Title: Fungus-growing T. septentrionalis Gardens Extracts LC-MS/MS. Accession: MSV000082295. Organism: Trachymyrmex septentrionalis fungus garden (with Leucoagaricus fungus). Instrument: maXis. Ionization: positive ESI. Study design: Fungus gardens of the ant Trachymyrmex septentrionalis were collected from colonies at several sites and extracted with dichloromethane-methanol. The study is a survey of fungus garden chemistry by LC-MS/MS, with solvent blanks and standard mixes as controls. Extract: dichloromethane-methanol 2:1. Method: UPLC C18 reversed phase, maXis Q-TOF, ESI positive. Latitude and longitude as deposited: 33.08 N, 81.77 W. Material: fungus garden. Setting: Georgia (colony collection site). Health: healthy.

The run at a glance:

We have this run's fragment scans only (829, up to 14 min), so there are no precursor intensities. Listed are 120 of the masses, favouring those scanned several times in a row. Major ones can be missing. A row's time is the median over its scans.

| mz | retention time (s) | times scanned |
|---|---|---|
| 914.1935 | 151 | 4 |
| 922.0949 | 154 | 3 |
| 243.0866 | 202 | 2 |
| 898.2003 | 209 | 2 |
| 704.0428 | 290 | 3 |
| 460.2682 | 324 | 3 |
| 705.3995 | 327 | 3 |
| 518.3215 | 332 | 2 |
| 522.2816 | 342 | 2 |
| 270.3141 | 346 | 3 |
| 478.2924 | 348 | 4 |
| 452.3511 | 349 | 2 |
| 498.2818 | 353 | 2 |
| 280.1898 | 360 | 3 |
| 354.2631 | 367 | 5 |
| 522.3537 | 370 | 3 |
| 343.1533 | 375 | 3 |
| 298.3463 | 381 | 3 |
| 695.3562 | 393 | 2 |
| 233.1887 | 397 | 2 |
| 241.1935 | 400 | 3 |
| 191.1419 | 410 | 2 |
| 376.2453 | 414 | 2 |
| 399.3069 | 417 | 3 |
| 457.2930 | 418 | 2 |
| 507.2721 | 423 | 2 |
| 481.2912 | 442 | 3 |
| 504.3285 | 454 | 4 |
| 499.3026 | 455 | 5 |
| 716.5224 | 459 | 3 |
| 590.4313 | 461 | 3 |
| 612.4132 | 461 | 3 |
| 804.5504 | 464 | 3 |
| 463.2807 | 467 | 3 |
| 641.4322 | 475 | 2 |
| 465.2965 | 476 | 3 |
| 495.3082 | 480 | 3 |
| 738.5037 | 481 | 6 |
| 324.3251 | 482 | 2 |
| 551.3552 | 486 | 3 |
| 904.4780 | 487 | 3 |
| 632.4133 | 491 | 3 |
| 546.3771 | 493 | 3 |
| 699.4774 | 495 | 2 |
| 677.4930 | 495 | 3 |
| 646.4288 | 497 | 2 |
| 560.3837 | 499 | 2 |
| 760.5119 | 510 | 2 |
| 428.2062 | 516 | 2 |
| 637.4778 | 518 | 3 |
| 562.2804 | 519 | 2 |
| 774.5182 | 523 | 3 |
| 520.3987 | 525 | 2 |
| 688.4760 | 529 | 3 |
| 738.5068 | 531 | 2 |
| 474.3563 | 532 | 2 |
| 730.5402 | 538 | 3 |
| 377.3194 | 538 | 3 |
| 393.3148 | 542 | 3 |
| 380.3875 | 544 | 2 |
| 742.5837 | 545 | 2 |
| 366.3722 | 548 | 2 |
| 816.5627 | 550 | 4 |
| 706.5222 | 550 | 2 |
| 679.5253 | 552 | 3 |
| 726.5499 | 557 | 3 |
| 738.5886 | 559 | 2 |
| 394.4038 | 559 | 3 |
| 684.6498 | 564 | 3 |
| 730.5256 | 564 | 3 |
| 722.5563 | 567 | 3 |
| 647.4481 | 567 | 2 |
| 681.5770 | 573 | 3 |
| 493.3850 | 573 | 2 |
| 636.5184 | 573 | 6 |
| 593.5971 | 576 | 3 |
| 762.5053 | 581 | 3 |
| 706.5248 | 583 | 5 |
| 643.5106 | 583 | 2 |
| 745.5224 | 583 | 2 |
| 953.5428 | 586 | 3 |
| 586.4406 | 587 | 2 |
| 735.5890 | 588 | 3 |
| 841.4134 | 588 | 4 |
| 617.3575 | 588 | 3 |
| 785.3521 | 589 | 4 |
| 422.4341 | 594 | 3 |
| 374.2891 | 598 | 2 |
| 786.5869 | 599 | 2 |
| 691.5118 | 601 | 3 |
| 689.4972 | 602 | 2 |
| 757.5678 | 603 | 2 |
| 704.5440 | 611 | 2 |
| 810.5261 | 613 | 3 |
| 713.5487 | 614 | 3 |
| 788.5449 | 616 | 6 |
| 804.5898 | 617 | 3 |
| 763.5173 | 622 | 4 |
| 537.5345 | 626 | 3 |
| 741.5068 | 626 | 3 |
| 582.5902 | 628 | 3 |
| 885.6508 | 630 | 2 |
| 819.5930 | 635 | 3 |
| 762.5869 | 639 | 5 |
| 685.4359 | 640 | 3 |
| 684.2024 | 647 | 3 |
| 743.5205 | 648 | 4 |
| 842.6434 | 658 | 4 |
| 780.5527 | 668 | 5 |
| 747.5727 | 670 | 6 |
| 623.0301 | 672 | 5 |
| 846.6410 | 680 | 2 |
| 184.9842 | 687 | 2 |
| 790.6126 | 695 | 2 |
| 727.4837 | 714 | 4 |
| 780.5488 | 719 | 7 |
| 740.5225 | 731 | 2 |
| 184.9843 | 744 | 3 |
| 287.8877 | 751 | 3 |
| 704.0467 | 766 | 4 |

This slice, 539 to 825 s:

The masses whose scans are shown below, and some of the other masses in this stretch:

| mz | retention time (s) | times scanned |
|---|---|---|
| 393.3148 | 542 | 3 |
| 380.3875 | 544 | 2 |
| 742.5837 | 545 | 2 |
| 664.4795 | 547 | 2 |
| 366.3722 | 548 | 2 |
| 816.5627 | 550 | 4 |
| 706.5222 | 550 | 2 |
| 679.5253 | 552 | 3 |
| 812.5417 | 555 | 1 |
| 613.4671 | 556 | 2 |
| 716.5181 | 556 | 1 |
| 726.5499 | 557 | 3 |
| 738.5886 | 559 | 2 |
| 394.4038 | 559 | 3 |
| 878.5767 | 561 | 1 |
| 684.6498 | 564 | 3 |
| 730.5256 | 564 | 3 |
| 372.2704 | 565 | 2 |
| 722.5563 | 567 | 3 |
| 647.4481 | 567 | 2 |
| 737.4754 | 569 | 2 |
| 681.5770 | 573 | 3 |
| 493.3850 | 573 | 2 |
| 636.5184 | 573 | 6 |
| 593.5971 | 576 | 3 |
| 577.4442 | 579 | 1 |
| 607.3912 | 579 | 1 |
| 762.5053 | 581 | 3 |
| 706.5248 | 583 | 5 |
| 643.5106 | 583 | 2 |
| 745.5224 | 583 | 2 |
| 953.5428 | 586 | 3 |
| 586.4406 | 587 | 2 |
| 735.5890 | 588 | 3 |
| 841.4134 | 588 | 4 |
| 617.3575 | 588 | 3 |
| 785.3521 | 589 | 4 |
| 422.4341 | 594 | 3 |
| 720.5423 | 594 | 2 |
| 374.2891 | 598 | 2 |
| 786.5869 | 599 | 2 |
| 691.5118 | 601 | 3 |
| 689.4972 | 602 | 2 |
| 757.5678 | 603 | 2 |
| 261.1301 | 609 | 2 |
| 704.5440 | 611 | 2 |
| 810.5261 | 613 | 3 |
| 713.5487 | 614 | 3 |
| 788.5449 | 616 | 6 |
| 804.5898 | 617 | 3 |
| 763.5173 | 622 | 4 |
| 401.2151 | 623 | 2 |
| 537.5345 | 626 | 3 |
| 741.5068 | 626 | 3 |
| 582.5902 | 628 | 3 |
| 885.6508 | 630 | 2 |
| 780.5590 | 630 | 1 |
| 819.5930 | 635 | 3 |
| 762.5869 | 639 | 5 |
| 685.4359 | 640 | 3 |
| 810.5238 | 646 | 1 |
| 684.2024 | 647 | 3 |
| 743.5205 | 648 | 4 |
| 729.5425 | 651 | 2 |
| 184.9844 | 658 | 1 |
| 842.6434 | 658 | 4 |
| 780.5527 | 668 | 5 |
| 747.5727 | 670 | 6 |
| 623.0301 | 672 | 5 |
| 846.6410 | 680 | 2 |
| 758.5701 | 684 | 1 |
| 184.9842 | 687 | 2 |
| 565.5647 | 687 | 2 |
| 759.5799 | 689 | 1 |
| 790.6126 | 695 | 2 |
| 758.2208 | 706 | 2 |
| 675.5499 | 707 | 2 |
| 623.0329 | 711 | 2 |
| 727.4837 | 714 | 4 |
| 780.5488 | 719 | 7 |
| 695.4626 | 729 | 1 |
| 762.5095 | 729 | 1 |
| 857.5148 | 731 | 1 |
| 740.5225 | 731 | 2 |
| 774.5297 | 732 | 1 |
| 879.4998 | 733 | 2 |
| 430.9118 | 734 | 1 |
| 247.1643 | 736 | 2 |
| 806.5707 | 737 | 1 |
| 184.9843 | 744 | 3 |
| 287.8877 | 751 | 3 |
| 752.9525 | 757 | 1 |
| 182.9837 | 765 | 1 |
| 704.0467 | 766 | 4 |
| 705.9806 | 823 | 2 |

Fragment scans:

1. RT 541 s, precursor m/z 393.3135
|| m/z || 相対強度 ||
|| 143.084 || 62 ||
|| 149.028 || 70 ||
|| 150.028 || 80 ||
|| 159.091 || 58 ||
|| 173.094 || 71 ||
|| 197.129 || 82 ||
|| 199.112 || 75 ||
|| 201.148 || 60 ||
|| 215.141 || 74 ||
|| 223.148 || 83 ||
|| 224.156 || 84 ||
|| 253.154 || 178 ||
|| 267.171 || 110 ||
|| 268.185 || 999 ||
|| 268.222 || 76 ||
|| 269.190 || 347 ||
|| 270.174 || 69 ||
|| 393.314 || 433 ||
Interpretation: Ion formula probably C28H41O+.

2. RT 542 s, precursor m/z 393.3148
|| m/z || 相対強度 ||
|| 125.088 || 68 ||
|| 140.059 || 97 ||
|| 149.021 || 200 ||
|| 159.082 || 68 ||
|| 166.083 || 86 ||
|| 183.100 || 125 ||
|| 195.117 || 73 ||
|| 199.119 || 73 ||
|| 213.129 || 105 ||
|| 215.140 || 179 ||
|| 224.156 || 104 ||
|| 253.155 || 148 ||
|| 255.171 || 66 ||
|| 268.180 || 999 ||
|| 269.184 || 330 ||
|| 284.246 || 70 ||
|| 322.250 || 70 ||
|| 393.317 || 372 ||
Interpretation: Ion formula probably C28H41O+.

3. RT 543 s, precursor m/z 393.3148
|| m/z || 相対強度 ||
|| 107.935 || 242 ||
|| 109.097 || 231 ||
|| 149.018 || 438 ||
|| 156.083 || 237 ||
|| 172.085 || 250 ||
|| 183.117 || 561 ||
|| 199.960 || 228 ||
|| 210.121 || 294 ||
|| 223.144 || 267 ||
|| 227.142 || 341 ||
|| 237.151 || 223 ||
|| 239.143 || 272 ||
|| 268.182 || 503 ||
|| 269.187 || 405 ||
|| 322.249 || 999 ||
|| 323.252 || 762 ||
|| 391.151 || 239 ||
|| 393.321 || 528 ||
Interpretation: No formula scored well. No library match.

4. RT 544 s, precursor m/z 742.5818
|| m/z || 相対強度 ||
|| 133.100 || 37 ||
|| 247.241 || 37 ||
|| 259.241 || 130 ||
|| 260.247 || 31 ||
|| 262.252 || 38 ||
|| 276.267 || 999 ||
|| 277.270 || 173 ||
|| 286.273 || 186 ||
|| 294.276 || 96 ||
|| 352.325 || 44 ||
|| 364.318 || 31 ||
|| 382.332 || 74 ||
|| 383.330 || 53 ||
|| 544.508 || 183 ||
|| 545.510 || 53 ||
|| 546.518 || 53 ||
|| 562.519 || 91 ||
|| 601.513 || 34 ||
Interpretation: Lipid HexCer 36:2;O3 (C42H79NO9, [M+H]+); chains and positions are not fixed. (p = 0.95).
Annotated peaks:
- 562.519 C36H68NO3+ (loss of C6H12O6)
- 544.508 C36H66NO2+ (loss of C6H14O7)
- 383.330 C27H43O+
- 382.332 C23H44NO3+
- 286.273 C17H36NO2+
- 276.267 C19H34N+
- 259.241 C19H31+

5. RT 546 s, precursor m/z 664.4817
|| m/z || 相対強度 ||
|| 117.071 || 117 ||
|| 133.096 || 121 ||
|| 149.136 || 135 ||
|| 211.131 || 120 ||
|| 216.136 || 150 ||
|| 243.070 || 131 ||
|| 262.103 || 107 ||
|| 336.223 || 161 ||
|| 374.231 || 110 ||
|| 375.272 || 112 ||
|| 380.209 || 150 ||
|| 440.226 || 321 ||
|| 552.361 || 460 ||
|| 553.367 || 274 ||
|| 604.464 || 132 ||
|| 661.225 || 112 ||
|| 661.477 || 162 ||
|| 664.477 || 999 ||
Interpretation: Ion formula probably C38H66NO8+. This scan alone may not settle the call.

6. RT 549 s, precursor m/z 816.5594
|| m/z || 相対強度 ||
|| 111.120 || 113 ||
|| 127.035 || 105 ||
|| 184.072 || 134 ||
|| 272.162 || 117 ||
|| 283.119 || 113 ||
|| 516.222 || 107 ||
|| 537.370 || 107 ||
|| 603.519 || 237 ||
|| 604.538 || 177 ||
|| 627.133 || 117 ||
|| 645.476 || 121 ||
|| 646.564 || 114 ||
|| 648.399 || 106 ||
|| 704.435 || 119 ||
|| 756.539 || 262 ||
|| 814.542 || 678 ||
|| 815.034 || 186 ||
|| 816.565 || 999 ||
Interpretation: Precursor loses C2H4O2 to 756.539. No formula scored well. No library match.

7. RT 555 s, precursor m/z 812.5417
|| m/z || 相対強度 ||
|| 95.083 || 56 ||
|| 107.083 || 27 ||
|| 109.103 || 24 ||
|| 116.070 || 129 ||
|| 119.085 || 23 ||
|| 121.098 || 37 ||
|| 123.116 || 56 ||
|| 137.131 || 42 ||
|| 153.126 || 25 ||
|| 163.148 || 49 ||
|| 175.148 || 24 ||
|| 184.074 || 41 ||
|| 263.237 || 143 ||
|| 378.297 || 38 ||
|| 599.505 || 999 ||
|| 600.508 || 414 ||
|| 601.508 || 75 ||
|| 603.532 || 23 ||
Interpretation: Tentatively the lipid PS 38:4 (C44H78NO10P, [M+H]+). This scan alone may not settle the call. (p = 0.69).
Annotated peaks:
- 599.505 C39H67O4+
- 263.237 C18H31O+
- 184.074 C5H15NO4P+
- 163.148 C12H19+
- 116.070 C5H10NO2+

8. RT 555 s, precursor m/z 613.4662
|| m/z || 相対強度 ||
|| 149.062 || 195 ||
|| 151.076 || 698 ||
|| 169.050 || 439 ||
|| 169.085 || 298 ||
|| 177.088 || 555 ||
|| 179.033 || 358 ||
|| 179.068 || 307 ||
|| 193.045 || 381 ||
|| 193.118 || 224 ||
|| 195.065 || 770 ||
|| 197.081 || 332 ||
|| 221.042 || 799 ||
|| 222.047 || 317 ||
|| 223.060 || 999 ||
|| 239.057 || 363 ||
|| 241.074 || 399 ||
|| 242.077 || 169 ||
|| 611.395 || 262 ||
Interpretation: Ion formula probably C35H65O8+. (p = 0.58).
Ranked candidates for C35H64O8 [M+H]+:
- Muricapentocin, CCCCCCCCCCCCC(O)C1CCC(C(O)CCC(O)CCCC(O)CCCC(O)CC2=CC(C)OC2=O)O1: 0.12
- Annopentocin A, CCCCCCCCCCCCC(O)C(O)CCC(O)C1CCC(CC(O)CCCCCC(O)CC2=CC(C)OC2=O)O1: 0.10
- CCCCCCCCCCCCC(O)C1CCC(C(O)CCCCC(O)CC(O)CCCC(O)CC2=CC(C)OC2=O)O1: 0.09
- Annomonicin, CCCCCCCCCCCCC(O)C1CCC(C(O)CC(O)CCCCC(O)CCCC(O)CC2=CC(C)OC2=O)O1: 0.06
- Annomuricin B, CCCCCCCCCCCCC(O)C1CCC(C(O)CCCC(O)C(O)CCCCCC(O)CC2=CC(C)OC2=O)O1: 0.04
- something else: 0.59
Annotated peaks:
- 239.057 C11H11O6+
- 223.060 C11H11O5+
- 197.081 C10H13O4+
- 195.065 C10H11O4+
- 179.033 C9H7O4+
- 169.085 C9H13O3+
- 169.050 C8H9O4+
- 151.076 C9H11O2+

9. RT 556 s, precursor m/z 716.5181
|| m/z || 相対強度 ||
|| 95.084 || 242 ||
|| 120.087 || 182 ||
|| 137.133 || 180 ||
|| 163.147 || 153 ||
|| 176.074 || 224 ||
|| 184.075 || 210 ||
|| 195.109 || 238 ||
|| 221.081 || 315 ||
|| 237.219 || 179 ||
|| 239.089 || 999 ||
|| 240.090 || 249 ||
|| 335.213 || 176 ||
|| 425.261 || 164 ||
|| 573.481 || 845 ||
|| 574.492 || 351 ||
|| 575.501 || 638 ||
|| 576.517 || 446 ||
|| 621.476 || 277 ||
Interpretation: Ion formula probably C39H75NO8P+. (p = 0.58).
Annotated peaks:
- 575.501 C37H67O4+ (loss of C2H8NO4P)
- 221.081 C12H13O4+
- 163.147 C12H19+
- 137.133 C10H17+

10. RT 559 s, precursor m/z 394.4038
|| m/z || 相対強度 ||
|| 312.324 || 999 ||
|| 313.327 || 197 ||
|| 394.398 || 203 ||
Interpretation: Likely formula C26H51NO ([M+H]+, ion C26H52NO+). (p = 0.94). Likely class: Fatty Acyls.
Ranked candidates for C26H51NO [M+H]+:
- CCCCCCCCCCCCCCCCCCCC(=O)NC1CCCCC1 (in silico): 0.17
- something else: 0.83
Annotated peaks:
- 312.324 C20H42NO+ (loss of C6H10)

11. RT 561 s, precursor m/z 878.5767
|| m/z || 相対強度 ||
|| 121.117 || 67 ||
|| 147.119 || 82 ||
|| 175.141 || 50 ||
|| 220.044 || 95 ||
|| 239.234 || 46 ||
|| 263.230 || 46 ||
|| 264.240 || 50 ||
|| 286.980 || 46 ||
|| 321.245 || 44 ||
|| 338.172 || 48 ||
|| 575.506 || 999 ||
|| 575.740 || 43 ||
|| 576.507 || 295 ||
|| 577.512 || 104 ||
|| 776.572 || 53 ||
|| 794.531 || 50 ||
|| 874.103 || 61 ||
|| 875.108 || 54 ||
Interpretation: Ion formula probably C45H85NO13P+. (p = 0.84). Likely class: Glycerophospholipids.
Annotated peaks:
- 794.531 C44H77NO9P+
- 575.506 C37H67O4+
- 338.172 C14H29NO6P+

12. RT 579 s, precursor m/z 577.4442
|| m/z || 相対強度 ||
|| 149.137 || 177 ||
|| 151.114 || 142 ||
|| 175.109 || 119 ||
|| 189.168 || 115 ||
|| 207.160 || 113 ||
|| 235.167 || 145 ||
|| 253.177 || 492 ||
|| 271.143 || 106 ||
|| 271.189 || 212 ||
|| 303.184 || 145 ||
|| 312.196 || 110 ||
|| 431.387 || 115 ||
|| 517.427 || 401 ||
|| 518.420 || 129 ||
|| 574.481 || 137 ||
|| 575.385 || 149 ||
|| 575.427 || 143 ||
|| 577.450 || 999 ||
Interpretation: Ion formula probably C33H62NaO6+. (p = 0.69).
Annotated peaks:
- 577.450 precursor
- 431.387 C27H52NaO2+ (loss of C6H10O4)
- 253.177 C13H26NaO3+
- 235.167 C13H24NaO2+
- 207.160 C10H23O4+
- 175.109 C10H16NaO+

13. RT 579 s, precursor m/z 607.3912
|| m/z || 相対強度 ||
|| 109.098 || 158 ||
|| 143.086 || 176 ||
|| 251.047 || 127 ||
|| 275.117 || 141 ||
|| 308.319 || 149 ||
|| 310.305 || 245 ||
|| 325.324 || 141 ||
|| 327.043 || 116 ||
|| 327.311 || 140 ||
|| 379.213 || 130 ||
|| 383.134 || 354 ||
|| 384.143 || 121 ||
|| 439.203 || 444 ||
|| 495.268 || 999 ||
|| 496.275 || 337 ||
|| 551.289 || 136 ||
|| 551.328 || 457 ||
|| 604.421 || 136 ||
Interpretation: Ion formula probably C38H56O4P+.

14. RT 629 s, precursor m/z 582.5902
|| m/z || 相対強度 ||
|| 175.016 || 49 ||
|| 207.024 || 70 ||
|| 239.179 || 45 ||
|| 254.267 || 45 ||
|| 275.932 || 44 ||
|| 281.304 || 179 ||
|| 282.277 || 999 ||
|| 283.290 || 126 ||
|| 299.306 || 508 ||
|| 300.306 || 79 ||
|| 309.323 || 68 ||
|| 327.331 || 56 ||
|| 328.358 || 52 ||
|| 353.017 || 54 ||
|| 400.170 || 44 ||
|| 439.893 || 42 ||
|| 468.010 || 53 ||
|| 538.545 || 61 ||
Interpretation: [M+NH4]+ of C36H72N2O2; a weak lead is N-[2-(hexadecanoylamino)ethyl]octadecanamide, CCCCCCCCCCCCCCCCCC(=O)NCCNC(=O)CCCCCCCCCCCCCCC or something close to it. This scan alone may not settle the call. (p = 0.67).
Annotated peaks:
- 328.358 C21H46NO+
- 299.306 C18H39N2O+
- 282.277 C18H36NO+

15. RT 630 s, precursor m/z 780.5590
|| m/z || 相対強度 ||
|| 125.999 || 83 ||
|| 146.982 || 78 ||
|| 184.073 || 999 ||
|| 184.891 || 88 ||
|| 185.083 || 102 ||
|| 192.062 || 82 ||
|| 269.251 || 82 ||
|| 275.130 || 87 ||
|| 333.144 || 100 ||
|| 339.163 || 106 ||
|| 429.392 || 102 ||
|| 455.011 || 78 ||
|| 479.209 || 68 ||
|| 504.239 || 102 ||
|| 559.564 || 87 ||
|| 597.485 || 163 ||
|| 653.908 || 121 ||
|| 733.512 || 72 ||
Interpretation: Tentatively the lipid PC 36:5 (C44H78NO8P, [M+H]+). This scan alone may not settle the call. (p = 0.61).
Annotated peaks:
- 733.512 C43H74O7P+ (loss of CH5NO)
- 429.392 C26H53O4+
- 339.163 C24H21NO+•
- 333.144 C15H26O6P+
- 275.130 C16H19O4+
- 185.083 C12H11NO+•
- 184.073 C5H15NO4P+

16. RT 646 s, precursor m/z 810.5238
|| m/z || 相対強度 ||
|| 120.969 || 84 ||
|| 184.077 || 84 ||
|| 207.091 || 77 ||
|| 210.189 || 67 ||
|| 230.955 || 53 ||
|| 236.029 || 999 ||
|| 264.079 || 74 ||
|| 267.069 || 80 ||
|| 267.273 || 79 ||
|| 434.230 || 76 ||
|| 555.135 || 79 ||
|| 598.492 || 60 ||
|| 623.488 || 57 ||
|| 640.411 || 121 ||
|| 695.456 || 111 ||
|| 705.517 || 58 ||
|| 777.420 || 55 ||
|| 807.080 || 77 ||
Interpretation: Tentatively the lipid PS 36:2 (C42H78NO10P, [M+Na]+). (p = 0.69).
Annotated peaks:
- 705.517 C40H75NaO6P+ (loss of C2H3NO4)
- 236.029 C5H12NNaO6P+
- 230.955 C3H4O10P+
- 184.077 C12H10NO+
- 120.969 C2H2O4P+

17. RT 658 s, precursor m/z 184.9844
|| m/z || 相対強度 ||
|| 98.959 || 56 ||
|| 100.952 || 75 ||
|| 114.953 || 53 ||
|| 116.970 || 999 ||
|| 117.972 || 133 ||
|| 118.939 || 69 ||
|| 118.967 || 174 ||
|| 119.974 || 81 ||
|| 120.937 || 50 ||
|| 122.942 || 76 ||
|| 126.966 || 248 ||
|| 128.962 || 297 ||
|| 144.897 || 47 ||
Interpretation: Likely inorganic or metal-containing ion. (p = 0.80)

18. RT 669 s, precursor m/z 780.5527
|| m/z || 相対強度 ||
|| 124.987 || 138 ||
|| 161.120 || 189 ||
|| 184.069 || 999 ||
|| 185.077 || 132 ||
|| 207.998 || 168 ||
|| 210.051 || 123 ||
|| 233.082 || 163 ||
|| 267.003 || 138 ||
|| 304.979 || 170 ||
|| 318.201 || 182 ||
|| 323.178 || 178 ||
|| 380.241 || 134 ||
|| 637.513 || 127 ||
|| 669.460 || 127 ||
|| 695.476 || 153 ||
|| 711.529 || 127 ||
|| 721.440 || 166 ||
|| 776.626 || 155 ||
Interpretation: Ion formula C44H79NO8P+; adduct and structure open.

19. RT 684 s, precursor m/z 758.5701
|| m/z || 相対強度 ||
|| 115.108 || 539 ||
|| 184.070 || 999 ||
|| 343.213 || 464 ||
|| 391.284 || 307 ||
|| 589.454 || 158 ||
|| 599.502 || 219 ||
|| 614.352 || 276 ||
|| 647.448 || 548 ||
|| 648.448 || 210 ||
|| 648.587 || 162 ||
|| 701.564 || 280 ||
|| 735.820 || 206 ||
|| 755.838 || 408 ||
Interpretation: Ion formula C42H81NO8P+; adduct and structure open.

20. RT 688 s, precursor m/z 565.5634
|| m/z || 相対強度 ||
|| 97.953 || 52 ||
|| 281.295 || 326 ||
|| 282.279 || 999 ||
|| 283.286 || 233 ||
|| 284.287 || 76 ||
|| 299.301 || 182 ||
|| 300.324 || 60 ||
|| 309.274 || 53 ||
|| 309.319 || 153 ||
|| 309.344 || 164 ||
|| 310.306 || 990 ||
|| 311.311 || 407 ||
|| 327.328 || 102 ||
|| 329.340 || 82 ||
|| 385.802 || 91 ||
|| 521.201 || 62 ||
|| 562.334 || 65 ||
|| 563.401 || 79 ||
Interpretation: Ion formula C36H73N2O2+; adduct and structure open. This scan alone may not settle the call. Much of the strong signal is not assigned to this ion.

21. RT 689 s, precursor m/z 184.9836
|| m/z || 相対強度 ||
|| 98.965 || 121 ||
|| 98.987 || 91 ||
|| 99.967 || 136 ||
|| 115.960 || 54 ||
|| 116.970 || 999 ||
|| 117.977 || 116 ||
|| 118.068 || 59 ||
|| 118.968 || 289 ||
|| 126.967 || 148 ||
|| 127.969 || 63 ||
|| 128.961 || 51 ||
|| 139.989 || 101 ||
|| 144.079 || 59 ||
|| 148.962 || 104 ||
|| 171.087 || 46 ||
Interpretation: Likely inorganic or metal-containing ion. (p = 0.80)

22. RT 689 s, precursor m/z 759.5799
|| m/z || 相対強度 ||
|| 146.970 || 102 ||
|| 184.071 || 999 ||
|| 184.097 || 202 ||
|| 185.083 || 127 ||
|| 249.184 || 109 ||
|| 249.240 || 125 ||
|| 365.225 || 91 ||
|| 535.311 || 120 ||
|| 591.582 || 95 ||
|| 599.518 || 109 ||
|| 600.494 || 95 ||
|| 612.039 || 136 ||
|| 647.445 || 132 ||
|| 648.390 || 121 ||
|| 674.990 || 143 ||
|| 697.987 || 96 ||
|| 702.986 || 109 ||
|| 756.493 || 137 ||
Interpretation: Ion formula probably C45H80N2O5P+. Much of the strong signal is not assigned to this ion.

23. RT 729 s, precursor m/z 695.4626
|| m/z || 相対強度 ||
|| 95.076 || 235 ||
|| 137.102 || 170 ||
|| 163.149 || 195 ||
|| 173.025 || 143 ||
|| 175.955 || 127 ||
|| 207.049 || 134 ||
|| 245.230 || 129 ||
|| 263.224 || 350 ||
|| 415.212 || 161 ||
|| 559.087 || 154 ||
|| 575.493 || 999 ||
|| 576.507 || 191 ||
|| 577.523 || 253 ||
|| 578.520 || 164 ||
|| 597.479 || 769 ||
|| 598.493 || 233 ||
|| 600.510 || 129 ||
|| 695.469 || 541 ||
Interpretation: Tentatively the lipid PA 36:5 (C39H67O8P, [M+H]+).

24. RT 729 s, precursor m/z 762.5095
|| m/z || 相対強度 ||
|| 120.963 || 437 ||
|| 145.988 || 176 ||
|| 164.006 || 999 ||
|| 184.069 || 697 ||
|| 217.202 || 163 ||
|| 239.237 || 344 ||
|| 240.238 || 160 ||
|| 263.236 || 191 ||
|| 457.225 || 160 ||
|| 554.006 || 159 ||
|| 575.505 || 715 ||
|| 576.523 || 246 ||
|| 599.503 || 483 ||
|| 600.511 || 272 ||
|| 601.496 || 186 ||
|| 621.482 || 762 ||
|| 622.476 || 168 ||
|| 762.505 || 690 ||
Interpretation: Ion formula probably C41H74NNaO8P+. This scan alone may not settle the call.

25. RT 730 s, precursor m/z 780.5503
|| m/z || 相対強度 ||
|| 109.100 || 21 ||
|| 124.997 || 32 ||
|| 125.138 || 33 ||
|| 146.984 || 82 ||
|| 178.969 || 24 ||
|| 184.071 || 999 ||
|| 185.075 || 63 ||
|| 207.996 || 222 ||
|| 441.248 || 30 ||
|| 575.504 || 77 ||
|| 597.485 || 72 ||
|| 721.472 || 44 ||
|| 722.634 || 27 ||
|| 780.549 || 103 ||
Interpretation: Ion formula C44H79NO8P+; adduct and structure open. This scan alone may not settle the call.

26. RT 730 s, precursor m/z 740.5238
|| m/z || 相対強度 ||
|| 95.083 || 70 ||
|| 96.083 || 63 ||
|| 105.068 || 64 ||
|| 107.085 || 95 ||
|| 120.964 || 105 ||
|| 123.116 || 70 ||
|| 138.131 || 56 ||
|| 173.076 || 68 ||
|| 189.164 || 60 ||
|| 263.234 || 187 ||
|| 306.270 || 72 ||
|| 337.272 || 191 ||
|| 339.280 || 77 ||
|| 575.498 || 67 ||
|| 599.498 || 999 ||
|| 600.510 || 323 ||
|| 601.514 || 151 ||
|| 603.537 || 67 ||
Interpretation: [M+H]+ of PE 36:4, C41H74NO8P (rule-based lipid annotation).
Annotated peaks:
- 603.537 C39H71O4+ (loss of C2H4NO4P)
- 600.510 C35H71NO4P+ (loss of C6H4O4)
- 337.272 C21H37O3+
- 189.164 C14H21+
- 123.116 C9H15+
- 107.085 C8H11+

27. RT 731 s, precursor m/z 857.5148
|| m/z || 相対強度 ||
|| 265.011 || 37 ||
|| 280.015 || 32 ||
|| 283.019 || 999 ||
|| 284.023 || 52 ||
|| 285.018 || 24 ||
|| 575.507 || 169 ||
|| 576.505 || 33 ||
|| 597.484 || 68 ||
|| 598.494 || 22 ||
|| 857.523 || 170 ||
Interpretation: Likely formula C43H79O13P ([M+Na]+, ion C43H79NaO13P+). (p = 0.97). Likely class: Glycerophospholipids.
Annotated peaks:
- 857.523 precursor
- 575.507 C37H67O4+
- 283.019 C6H13NaO9P+

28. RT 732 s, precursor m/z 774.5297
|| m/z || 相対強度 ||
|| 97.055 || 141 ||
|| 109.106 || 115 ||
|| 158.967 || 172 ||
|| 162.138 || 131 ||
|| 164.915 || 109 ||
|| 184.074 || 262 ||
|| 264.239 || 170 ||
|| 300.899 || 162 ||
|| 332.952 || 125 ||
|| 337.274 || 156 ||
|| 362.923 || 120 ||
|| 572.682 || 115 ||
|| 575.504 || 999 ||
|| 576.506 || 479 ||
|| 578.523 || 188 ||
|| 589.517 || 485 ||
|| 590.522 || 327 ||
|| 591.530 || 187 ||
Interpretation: Fragments are those of a phosphatidylserine. Mass fits PS 35:2, C41H76NO10P, as [M+H]+. Sum composition; the individual chains are not resolved.
Annotated peaks:
- 589.517 C38H69O4+ (loss of C3H8NO6P)
- 578.523 C33H73NO4P+ (loss of C8H4O6)
- 575.504 C37H67O4+ (loss of C4H10NO6P)
- 337.274 C21H37O3+

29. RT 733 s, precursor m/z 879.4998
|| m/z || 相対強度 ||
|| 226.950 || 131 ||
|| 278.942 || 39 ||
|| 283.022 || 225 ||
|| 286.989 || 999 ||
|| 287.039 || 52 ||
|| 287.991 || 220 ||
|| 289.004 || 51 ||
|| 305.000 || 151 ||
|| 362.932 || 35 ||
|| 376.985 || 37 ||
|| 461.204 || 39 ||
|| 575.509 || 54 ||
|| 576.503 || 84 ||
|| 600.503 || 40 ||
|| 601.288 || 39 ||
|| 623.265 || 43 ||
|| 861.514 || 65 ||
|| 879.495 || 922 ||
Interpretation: Appears at about the same time as scan 27, and together they fit one molecule, C43H79O13P, as [M+Na]+ there and [M+2Na-H]+ here. From this scan alone: Ion formula probably C45H77NaO13P+. (p = 0.70) Likely class: Glycerophospholipids.

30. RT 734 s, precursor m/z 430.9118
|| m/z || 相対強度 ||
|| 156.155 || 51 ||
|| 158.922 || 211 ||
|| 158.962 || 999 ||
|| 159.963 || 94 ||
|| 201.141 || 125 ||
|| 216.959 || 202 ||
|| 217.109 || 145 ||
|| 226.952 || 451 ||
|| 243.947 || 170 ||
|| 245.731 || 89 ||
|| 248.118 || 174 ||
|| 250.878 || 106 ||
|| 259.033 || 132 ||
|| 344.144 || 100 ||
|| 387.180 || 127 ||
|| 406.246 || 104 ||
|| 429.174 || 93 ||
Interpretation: Likely salt cluster ion. This scan alone may not settle the call. (p = 0.85)

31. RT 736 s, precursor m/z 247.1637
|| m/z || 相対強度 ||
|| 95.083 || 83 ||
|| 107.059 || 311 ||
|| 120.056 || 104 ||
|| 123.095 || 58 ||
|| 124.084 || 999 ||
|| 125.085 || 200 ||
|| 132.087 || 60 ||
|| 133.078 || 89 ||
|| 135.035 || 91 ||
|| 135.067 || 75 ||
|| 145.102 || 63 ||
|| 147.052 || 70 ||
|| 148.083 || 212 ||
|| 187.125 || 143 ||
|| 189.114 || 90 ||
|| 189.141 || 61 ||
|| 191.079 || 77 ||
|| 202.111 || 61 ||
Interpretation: Ion formula probably C11H23N2O4+. This scan alone may not settle the call.

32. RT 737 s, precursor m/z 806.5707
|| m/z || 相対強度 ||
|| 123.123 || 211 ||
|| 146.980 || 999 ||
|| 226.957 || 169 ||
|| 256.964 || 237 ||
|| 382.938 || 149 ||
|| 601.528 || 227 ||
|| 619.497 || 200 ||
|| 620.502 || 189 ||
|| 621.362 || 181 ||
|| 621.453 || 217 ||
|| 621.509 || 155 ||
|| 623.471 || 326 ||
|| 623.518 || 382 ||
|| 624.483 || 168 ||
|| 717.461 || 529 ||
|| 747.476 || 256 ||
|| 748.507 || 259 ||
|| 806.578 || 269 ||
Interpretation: Ion formula probably C46H81NO8P+. This scan alone may not settle the call.

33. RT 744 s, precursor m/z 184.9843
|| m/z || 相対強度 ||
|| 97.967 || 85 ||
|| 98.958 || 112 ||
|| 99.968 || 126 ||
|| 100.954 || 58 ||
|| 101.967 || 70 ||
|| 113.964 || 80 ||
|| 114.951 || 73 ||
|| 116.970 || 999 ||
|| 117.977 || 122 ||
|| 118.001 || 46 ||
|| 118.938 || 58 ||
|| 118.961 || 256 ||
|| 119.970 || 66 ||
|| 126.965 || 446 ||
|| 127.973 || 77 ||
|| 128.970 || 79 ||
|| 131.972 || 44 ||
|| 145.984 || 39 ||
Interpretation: Likely inorganic or metal-containing ion. This scan alone may not settle the call. (p = 0.73)

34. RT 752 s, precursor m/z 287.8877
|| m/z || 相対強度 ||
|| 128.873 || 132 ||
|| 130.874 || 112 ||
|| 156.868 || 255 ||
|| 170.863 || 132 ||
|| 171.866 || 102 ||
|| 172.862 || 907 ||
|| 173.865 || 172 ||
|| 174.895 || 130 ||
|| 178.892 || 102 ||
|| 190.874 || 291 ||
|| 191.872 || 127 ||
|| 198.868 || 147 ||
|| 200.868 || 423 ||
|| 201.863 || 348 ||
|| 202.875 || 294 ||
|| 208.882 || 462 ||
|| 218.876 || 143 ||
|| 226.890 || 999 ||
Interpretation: Ion formula probably C4H5Cl2KNO5S+. This scan alone may not settle the call. (p = 0.74).
Annotated peaks:
- 226.890 C3H2Cl2KO5+ (loss of CH3NS)
- 208.882 C3Cl2KO4+ (loss of CH5NOS)
- 202.875 CH2Cl2KO3S+ (loss of C3H3NO2)
- 172.862 Cl2KO2S+ (loss of C4H5NO3)
- 156.868 Cl2KOS+ (loss of C4H5NO4)

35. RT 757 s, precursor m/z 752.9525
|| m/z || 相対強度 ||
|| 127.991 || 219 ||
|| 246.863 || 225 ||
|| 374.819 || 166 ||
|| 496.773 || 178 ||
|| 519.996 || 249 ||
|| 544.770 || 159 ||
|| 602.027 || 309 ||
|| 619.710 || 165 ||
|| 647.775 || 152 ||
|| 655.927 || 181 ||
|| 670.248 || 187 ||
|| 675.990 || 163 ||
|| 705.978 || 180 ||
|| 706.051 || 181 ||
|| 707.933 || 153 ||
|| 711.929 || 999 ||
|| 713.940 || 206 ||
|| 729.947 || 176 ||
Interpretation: Precursor loses CH3NO to 707.933. No formula scored well. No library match.

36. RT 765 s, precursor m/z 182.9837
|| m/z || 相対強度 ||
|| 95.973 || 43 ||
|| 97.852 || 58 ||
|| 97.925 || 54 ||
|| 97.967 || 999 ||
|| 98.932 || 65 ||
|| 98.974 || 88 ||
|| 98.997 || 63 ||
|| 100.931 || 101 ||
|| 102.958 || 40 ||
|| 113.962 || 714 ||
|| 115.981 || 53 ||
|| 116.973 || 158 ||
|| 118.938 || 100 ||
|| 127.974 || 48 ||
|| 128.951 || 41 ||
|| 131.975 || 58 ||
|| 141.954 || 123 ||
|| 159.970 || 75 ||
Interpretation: Likely inorganic or metal-containing ion. (p = 0.80)

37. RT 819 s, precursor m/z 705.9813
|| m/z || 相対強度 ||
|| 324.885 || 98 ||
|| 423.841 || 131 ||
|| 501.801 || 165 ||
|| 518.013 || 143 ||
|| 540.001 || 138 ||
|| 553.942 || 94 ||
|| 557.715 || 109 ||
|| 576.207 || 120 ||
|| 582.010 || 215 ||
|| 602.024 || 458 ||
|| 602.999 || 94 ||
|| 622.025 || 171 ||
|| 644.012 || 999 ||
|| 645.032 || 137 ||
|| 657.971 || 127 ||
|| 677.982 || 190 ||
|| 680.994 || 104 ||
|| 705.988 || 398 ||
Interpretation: C19H22FKNO20S2+ fits the precursor's mass; [M+K]+ of C19H22FNO20S2. Structure not assigned.
Annotated peaks:
- 705.988 precursor
- 677.982 C18H22FKNO19S2+ (loss of CO)
- 644.012 C19H22FKO19S+•
- 622.025 C19H21KNO20+ (loss of HFS2)

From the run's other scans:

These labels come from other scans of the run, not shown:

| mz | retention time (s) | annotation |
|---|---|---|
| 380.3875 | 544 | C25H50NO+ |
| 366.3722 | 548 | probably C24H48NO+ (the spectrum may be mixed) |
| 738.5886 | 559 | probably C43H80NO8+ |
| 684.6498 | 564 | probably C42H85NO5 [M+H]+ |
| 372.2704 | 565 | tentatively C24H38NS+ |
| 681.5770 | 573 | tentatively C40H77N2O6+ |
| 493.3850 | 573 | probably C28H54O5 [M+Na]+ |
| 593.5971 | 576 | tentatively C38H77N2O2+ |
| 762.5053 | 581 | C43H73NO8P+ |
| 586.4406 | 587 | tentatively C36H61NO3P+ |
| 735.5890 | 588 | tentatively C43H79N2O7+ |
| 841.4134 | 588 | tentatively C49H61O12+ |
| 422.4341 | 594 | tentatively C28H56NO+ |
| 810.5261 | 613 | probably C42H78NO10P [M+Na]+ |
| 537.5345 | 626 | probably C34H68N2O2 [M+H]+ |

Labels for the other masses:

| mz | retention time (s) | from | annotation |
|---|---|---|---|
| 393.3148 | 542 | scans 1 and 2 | tentatively C28H41O+ |
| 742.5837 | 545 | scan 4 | HexCer 36:2;O3, C42H79NO9 [M+H]+ |
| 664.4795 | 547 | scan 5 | tentatively C38H66NO8+ |
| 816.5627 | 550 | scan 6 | unknown |
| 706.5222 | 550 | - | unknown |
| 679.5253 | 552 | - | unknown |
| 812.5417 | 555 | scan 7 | tentatively PS 38:4, C44H78NO10P [M+H]+ |
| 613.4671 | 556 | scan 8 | tentatively C35H65O8+ |
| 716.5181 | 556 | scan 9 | tentatively C39H75NO8P+ |
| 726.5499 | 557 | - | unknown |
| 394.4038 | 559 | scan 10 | probably C26H51NO [M+H]+ |
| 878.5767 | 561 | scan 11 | tentatively C45H85NO13P+ |
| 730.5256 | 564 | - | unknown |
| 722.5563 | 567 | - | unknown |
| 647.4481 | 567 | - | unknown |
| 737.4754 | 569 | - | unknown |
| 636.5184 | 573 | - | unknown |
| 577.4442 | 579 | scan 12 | tentatively C33H62NaO6+ |
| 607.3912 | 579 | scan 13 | tentatively C38H56O4P+ |
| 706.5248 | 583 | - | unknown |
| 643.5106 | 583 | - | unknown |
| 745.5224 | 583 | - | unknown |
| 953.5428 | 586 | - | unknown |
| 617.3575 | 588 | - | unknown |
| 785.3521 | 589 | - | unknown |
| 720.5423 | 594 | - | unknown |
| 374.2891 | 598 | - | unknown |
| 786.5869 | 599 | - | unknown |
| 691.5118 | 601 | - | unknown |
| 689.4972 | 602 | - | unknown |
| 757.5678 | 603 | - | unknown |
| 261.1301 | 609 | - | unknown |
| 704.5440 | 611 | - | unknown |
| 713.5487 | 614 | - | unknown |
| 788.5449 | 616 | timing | probably [M+H]+ of the molecule that gives 810.5261 (C42H78NO10P) |
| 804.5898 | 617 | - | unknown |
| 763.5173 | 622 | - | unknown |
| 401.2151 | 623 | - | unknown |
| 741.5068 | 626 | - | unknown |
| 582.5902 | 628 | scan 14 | tentatively N-[2-(hexadecanoylamino)ethyl]octadecanamide or an isomer, C36H72N2O2 [M+NH4]+, usually a lab contaminant |
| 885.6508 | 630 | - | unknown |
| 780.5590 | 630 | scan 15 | tentatively PC 36:5, C44H78NO8P [M+H]+ |
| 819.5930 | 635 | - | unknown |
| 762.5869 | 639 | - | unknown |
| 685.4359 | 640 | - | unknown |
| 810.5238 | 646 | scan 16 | tentatively PS 36:2, C42H78NO10P [M+Na]+ |
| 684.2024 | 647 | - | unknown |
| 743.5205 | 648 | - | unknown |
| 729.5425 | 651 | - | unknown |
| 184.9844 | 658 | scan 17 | probably an inorganic or metal-containing ion |
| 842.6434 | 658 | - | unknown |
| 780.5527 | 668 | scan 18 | probably C44H79NO8P+ |
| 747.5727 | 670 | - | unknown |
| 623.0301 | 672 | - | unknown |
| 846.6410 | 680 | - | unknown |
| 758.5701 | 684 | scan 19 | probably C42H81NO8P+ |
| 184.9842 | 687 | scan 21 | probably an inorganic or metal-containing ion |
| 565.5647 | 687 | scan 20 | probably C36H73N2O2+ (the spectrum may be mixed) |
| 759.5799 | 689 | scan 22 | tentatively C45H80N2O5P+ (the spectrum may be mixed) |
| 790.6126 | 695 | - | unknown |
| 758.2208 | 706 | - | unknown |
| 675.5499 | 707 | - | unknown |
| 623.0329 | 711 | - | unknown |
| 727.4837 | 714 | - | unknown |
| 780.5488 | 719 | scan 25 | probably C44H79NO8P+ |
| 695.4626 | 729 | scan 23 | tentatively PA 36:5, C39H67O8P [M+H]+ |
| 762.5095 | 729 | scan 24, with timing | probably [M+Na]+ of the molecule that gives 740.5225 (PE 36:4) |
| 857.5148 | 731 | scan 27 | probably C43H79O13P [M+Na]+ |
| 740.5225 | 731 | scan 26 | PE 36:4, C41H74NO8P [M+H]+ |
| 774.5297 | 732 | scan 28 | PS 35:2, C41H76NO10P [M+H]+ |
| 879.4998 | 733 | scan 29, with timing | tentatively C45H77NaO13P+, though it may just be [M+2Na-H]+ of the molecule that gives 857.5148 (C43H79O13P) |
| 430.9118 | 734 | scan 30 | probably a salt cluster ion |
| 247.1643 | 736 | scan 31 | tentatively C11H23N2O4+ |
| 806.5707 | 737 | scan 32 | tentatively C46H81NO8P+ |
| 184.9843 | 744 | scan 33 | probably an inorganic or metal-containing ion |
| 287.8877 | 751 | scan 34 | tentatively C4H5Cl2KNO5S+ |
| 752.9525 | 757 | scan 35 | unknown |
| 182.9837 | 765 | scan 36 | probably an inorganic or metal-containing ion |
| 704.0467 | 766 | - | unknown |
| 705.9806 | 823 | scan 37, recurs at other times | probably C19H22FNO20S2 [M+K]+ (perhaps background, or a peak's tail) |

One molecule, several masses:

- At 613 s, 2 masses probably come from one molecule, C42H78NO10P: 810.5261 [M+Na]+ and 788.5449 [M+H]+.
- At 731 s, 2 masses probably come from one molecule, PE 36:4 (C41H74NO8P): 740.5225 [M+H]+ and 762.5095 [M+Na]+.